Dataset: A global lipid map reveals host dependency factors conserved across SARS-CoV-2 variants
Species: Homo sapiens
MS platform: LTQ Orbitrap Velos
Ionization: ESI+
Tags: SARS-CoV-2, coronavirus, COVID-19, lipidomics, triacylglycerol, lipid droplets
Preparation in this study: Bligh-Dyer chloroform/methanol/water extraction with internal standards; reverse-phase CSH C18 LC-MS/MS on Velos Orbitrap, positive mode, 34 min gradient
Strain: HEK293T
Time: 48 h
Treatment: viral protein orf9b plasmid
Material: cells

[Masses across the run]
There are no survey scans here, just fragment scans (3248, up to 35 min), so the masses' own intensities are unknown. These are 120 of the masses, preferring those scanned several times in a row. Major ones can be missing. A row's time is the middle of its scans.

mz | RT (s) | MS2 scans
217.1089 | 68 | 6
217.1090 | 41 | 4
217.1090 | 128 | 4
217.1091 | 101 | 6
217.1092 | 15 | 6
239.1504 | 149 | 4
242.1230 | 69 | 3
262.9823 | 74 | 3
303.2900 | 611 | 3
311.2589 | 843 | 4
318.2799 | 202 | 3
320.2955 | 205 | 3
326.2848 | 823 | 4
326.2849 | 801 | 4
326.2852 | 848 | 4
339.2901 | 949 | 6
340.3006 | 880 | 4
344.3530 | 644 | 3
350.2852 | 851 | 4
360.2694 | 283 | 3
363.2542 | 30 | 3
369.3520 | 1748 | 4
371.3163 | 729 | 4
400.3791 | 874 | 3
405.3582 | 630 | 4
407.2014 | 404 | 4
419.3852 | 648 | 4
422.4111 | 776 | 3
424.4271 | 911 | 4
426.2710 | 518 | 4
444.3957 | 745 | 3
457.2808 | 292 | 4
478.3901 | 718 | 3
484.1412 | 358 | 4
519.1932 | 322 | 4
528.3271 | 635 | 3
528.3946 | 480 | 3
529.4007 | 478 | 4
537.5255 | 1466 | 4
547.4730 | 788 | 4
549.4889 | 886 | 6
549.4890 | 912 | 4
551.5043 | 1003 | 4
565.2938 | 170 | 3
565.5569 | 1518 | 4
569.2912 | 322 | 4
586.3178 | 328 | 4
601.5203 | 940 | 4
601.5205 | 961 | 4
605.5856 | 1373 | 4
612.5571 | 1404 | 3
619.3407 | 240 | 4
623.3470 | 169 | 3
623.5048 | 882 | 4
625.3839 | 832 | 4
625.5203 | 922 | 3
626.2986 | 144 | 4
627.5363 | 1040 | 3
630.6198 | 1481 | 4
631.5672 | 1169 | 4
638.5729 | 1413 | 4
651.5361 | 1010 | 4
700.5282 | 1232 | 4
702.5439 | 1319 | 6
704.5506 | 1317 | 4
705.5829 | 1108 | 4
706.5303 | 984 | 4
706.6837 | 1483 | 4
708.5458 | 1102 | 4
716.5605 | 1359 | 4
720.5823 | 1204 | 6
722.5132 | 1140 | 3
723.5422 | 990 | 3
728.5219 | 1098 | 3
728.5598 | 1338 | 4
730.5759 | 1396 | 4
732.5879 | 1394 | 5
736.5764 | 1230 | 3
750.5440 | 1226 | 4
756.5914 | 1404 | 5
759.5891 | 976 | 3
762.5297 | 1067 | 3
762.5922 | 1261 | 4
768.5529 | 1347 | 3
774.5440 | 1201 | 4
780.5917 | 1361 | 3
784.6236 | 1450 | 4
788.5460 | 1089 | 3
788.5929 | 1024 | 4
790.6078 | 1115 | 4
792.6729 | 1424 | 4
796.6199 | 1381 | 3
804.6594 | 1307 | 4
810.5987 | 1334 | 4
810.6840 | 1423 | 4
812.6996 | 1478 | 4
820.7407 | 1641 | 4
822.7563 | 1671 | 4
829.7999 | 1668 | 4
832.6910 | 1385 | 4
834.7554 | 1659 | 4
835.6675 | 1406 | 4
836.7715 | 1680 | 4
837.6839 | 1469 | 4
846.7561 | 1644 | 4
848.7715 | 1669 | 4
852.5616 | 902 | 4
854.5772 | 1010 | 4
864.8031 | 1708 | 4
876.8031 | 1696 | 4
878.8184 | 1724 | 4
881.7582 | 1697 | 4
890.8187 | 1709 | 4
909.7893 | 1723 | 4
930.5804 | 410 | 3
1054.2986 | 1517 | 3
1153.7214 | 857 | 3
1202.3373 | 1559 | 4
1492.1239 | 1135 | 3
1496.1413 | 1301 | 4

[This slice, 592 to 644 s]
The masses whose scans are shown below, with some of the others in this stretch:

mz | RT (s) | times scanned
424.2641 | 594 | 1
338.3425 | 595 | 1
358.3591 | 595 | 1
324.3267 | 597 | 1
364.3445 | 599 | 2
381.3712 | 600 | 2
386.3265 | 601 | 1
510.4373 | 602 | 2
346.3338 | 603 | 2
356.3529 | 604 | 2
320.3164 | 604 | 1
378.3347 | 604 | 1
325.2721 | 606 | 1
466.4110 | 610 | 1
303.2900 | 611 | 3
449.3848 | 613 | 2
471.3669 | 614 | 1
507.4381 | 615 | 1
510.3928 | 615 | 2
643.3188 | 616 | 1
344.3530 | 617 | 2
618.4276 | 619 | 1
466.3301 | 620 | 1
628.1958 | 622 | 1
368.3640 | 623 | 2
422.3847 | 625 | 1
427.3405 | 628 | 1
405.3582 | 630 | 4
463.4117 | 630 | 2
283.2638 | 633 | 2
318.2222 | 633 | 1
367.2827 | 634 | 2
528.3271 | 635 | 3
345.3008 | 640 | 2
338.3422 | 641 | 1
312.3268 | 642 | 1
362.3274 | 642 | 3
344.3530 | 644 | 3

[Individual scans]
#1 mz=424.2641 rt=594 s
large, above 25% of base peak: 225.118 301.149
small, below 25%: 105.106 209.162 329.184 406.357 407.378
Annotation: Ion formula C30H34NO+; adduct and structure open. This scan alone may not settle the call.

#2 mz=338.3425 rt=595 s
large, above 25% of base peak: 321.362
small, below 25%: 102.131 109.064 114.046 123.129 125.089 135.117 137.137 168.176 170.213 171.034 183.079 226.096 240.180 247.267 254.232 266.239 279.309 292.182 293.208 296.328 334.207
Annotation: Ion formula probably C22H44NO+. This scan alone may not settle the call. Some main peaks are unassigned, so the spectrum may be mixed.

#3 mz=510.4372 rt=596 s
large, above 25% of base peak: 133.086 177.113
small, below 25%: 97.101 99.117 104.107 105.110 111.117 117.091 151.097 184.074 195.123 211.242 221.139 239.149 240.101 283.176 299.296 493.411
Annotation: Tentatively CCCCCCCCCCCCCCCOCCOCCOCCOCCOCCOCCO or a related isomer (C27H56O7, [M+NH4]+). (p = 0.53). Likely class: Organooxygen compounds.
Peak assignments:
  m/z 493.411 C27H57O7+ loss of NH3
  m/z 283.176 C12H27O7+
  m/z 239.149 C10H23O6+
  m/z 195.123 C8H19O5+
  m/z 117.091 C6H13O2+
  m/z 111.117 C8H15+
  m/z 97.101 C7H13+
Structure candidates for C27H56O7 [M+NH4]+, most likely first:
  27% CCCCCCCCCCCCCCCOCCOCCOCCOCCOCCOCCO
  73% not listed

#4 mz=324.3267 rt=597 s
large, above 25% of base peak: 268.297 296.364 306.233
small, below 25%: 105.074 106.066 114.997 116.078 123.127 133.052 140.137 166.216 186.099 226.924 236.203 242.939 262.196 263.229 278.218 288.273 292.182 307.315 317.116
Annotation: Ion formula probably C21H42NO+. This scan alone may not settle the call. Some main peaks are unassigned, so the spectrum may be mixed.

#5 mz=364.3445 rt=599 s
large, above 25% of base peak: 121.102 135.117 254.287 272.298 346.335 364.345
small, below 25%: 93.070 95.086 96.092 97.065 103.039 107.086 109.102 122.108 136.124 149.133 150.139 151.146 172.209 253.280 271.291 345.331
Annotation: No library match. No confident formula. Losses from the precursor: H2O to 346.335. Small ions: 149.133 C11H17+, 135.117 C10H15+, 121.102 C9H13+, 109.102 C8H13+, 107.086 C8H11+, 103.039 C4H7O3+, 97.065 C6H9O+, 95.086 C7H11+, 93.070 C7H9+.

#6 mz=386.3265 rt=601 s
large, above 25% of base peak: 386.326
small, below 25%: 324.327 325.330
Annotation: Ion formula probably C22H44NO4+. This scan alone may not settle the call.

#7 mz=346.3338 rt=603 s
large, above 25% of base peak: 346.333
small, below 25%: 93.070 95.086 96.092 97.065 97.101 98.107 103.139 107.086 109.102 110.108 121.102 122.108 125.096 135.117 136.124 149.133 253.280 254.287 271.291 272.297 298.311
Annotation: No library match. No confident formula. Small ions: 135.117 C10H15+, 125.096 C8H13O+, 121.102 C9H13+, 109.102 C8H13+, 107.086 C8H11+, 97.101 C7H13+, 97.065 C6H9O+, 95.086 C7H11+, 93.070 C7H9+.

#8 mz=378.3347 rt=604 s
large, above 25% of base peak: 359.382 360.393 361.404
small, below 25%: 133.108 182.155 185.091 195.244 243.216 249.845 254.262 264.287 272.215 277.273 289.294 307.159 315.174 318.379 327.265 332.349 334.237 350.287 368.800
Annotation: Ion formula C22H45NNaO2+; adduct and structure open. This ion alone may not settle the call. Some main peaks are unassigned, so the spectrum may be mixed.

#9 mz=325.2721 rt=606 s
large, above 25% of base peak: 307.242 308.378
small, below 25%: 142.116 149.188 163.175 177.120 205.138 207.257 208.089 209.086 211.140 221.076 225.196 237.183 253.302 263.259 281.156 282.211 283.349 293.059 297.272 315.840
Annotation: Ion formula C18H38NaO3+; adduct and structure open. This ion alone may not settle the call. Some main peaks are unassigned, so the spectrum may be mixed.

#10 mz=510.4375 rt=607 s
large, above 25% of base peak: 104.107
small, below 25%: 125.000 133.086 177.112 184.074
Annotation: Ion formula C27H60NO7+; adduct and structure open. (p = 0.95)

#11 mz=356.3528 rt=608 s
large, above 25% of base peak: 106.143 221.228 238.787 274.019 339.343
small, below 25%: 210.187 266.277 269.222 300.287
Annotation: Ion formula probably C22H46NO2+. Some main peaks are unassigned, so the spectrum may be mixed.

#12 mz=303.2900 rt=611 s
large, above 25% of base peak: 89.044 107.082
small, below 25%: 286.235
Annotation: Ion formula C18H39O3+; adduct and structure open. This scan alone may not settle the call. Some main peaks are unassigned, so the spectrum may be mixed.

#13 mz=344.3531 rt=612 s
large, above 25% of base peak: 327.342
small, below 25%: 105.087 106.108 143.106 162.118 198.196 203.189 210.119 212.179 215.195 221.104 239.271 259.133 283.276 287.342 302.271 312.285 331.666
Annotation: Ion formula probably C21H46NO2+. Some main peaks are unassigned, so the spectrum may be mixed.

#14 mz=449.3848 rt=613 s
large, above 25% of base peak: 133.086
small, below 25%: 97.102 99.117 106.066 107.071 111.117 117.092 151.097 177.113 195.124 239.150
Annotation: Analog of Laureth-5 (CCCCCCCCCCCCOCCOCCOCCOCCOCCO); mass difference +42.0470, +C3H6. 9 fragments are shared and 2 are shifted. Formula C25H52O6, [M+H]+. Treat the relationship as a lead only.
Peak assignments:
  m/z 239.150 C10H23O6+
  m/z 195.124 C8H19O5+
  m/z 151.097 C6H15O4+
  m/z 117.092 C6H13O2+
  m/z 111.117 C8H15+
  m/z 99.117 C7H15+
  m/z 97.102 C7H13+

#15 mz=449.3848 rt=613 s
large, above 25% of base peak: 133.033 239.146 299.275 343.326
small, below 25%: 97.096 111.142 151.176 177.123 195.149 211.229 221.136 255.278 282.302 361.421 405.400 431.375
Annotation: Ion formula C25H53O6+; adduct and structure open. This scan alone may not settle the call. Some main peaks are unassigned, so the spectrum may be mixed.

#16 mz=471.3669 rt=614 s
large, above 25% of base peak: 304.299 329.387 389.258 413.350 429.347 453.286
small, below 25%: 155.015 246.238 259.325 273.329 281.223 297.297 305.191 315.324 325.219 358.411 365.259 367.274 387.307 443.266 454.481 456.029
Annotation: Comes out with scan 14, and the two masses fit one molecule, C25H52O6, as [M+H]+ there and [M+Na]+ here. The ion is then C25H52NaO6+.

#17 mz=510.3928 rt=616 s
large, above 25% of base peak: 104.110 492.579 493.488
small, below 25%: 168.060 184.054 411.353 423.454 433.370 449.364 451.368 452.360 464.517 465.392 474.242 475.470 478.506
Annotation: Ion formula probably C26H57NO6P+. Some main peaks are unassigned, so the spectrum may be mixed.

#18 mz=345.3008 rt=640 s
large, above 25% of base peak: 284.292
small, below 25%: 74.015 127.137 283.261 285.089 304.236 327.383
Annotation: Ion formula C20H41O4+; adduct and structure open. This scan alone may not settle the call.

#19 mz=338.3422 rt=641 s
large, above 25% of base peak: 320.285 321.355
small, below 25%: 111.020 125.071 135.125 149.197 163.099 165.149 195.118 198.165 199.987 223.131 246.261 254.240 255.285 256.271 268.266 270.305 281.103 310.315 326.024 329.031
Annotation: Ion formula probably C22H44NO+. This scan alone may not settle the call. Some main peaks are unassigned, so the spectrum may be mixed.

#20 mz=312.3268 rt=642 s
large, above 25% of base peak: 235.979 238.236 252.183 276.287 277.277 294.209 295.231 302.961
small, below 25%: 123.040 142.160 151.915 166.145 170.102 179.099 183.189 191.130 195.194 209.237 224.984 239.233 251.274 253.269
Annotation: Ion formula probably C20H42NO+. This scan alone may not settle the call. Some main peaks are unassigned, so the spectrum may be mixed.

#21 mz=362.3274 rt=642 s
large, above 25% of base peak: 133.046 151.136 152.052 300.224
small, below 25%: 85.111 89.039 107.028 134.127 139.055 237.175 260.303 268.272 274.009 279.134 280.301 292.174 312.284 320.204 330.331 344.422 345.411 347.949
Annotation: Ion formula probably C20H44NO4+. Some main peaks are unassigned, so the spectrum may be mixed.

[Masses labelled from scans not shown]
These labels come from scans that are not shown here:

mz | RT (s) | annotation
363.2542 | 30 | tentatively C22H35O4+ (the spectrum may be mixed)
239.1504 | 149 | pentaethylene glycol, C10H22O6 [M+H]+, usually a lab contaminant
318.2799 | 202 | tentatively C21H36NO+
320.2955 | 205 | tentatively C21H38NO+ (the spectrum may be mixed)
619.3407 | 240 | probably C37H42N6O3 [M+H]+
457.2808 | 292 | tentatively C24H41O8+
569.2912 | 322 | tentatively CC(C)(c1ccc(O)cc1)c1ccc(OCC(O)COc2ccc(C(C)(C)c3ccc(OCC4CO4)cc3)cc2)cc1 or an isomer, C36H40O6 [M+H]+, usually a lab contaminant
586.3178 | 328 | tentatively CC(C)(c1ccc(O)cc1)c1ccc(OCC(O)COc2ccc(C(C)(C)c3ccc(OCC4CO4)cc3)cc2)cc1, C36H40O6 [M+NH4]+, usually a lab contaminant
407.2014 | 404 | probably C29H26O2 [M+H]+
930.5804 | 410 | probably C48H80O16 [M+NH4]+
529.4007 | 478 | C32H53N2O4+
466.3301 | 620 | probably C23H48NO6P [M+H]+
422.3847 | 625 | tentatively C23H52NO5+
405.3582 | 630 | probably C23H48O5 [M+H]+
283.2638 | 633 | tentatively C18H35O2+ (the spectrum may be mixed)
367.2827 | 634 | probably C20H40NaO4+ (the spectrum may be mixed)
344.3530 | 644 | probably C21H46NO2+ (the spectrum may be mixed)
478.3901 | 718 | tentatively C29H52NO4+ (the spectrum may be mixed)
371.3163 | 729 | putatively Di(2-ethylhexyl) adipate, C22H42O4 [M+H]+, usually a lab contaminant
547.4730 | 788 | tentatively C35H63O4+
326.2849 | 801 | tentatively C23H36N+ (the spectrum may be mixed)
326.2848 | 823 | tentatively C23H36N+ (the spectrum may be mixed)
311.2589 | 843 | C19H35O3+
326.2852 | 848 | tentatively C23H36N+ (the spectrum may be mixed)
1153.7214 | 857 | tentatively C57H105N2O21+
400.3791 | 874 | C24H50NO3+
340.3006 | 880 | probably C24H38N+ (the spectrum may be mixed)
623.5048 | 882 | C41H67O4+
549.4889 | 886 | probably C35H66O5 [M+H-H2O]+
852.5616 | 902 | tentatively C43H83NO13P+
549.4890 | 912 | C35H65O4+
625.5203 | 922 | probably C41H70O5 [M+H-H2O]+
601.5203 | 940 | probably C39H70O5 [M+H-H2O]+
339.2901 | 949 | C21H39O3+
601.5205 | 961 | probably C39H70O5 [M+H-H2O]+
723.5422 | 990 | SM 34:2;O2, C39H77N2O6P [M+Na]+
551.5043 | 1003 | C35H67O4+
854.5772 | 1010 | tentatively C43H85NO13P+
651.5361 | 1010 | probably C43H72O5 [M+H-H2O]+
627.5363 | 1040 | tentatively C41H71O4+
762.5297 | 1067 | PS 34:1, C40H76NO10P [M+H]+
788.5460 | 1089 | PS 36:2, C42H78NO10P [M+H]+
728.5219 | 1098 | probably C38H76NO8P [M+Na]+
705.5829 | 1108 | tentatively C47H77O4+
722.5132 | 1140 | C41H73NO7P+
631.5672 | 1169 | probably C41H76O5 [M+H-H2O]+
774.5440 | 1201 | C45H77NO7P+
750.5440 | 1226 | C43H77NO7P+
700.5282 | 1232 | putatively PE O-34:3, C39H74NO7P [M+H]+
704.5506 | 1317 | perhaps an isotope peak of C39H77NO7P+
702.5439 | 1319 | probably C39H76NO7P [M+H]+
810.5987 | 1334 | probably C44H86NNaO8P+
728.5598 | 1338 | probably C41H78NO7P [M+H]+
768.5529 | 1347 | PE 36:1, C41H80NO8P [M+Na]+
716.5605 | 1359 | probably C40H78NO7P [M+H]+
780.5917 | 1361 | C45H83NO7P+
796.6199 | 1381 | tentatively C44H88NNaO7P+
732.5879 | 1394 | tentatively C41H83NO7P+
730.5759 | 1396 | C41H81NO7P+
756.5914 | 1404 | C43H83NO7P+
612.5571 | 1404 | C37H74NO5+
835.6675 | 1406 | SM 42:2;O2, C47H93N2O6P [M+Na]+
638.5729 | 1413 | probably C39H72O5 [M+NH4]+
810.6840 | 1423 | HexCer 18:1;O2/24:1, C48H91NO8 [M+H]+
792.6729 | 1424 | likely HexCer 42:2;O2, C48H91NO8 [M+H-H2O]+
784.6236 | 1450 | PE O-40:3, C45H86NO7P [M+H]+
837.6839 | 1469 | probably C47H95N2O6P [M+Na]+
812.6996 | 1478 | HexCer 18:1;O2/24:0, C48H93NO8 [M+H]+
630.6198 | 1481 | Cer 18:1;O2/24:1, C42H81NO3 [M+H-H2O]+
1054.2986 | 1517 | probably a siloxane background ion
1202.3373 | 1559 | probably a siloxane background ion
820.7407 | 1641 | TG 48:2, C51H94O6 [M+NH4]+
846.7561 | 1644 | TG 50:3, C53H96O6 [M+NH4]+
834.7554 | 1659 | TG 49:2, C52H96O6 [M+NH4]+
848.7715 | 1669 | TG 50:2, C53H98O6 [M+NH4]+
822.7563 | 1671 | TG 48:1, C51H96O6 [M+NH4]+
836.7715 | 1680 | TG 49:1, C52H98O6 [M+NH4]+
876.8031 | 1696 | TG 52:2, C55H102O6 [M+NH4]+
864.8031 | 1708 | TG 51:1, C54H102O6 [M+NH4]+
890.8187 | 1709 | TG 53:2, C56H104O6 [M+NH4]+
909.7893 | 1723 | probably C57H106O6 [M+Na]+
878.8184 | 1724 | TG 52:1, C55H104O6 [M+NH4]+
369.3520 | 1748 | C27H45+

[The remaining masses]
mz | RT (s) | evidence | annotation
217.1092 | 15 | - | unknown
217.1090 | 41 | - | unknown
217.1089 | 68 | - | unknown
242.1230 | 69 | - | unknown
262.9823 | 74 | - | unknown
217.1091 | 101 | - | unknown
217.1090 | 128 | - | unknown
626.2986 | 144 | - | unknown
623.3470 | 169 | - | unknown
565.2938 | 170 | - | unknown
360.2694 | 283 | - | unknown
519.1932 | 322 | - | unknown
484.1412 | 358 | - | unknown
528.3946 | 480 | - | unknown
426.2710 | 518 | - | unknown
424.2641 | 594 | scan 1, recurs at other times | probably C30H34NO+ (perhaps background, or a peak's tail)
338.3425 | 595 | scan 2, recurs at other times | tentatively C22H44NO+ (the spectrum may be mixed) (perhaps background, or a peak's tail)
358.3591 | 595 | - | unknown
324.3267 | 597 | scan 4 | tentatively C21H42NO+ (the spectrum may be mixed)
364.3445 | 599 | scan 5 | unknown
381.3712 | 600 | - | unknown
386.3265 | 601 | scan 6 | tentatively C22H44NO4+
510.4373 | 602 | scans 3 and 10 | tentatively CCCCCCCCCCCCCCCOCCOCCOCCOCCOCCOCCO or an isomer, C27H56O7 [M+NH4]+, usually a lab contaminant
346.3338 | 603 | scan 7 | unknown
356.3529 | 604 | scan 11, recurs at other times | tentatively C22H46NO2+ (the spectrum may be mixed) (perhaps background, or a peak's tail)
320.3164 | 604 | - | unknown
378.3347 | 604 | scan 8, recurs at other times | probably C22H45NNaO2+ (the spectrum may be mixed) (perhaps background, or a peak's tail)
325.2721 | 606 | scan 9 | probably C18H38NaO3+ (the spectrum may be mixed)
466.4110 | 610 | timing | probably [M+NH4]+ of the molecule that gives 449.3848 (C25H52O6)
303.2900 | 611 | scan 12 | probably C18H39O3+ (the spectrum may be mixed)
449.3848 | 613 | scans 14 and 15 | probably C25H52O6 [M+H]+
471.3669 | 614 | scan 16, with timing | probably [M+Na]+ of the molecule that gives 449.3848 (C25H52O6)
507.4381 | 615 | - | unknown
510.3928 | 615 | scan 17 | tentatively C26H57NO6P+ (the spectrum may be mixed)
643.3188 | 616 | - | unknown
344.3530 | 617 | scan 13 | tentatively C21H46NO2+ (the spectrum may be mixed)
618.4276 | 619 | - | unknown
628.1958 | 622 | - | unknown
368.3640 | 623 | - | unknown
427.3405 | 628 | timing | probably [M+Na]+ of the molecule that gives 405.3582 (C23H48O5)
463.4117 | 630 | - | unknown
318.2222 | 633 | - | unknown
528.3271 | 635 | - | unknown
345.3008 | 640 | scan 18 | probably C20H41O4+
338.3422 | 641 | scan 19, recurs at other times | tentatively C22H44NO+ (the spectrum may be mixed) (perhaps background, or a peak's tail)
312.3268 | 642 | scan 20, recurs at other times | tentatively C20H42NO+ (the spectrum may be mixed) (perhaps background, or a peak's tail)
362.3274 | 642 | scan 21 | tentatively C20H44NO4+ (the spectrum may be mixed)
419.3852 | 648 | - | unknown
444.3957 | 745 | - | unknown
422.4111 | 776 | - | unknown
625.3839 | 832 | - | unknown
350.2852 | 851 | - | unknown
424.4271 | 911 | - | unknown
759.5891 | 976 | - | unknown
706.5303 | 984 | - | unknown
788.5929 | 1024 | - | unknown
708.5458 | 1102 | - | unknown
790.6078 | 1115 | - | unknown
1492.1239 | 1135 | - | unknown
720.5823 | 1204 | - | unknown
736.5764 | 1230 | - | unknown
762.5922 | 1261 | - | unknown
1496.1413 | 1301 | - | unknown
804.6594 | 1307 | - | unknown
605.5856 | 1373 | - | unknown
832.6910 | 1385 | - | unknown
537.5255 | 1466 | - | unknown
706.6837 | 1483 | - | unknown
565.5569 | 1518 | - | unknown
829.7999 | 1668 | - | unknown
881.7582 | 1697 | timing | probably [M+Na]+ of the molecule that gives 876.8031 (TG 52:2)

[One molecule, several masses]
- At 613 s, 3 masses probably come from one molecule, C25H52O6: 449.3848 [M+H]+, 471.3669 [M+Na]+ and 466.4110 [M+NH4]+.
- At 630 s, 2 masses probably come from one molecule, C23H48O5: 405.3582 [M+H]+ and 427.3405 [M+Na]+.
- At 1696 s, 2 masses probably come from one molecule, TG 52:2 (C55H102O6): 876.8031 [M+NH4]+ and 881.7582 [M+Na]+.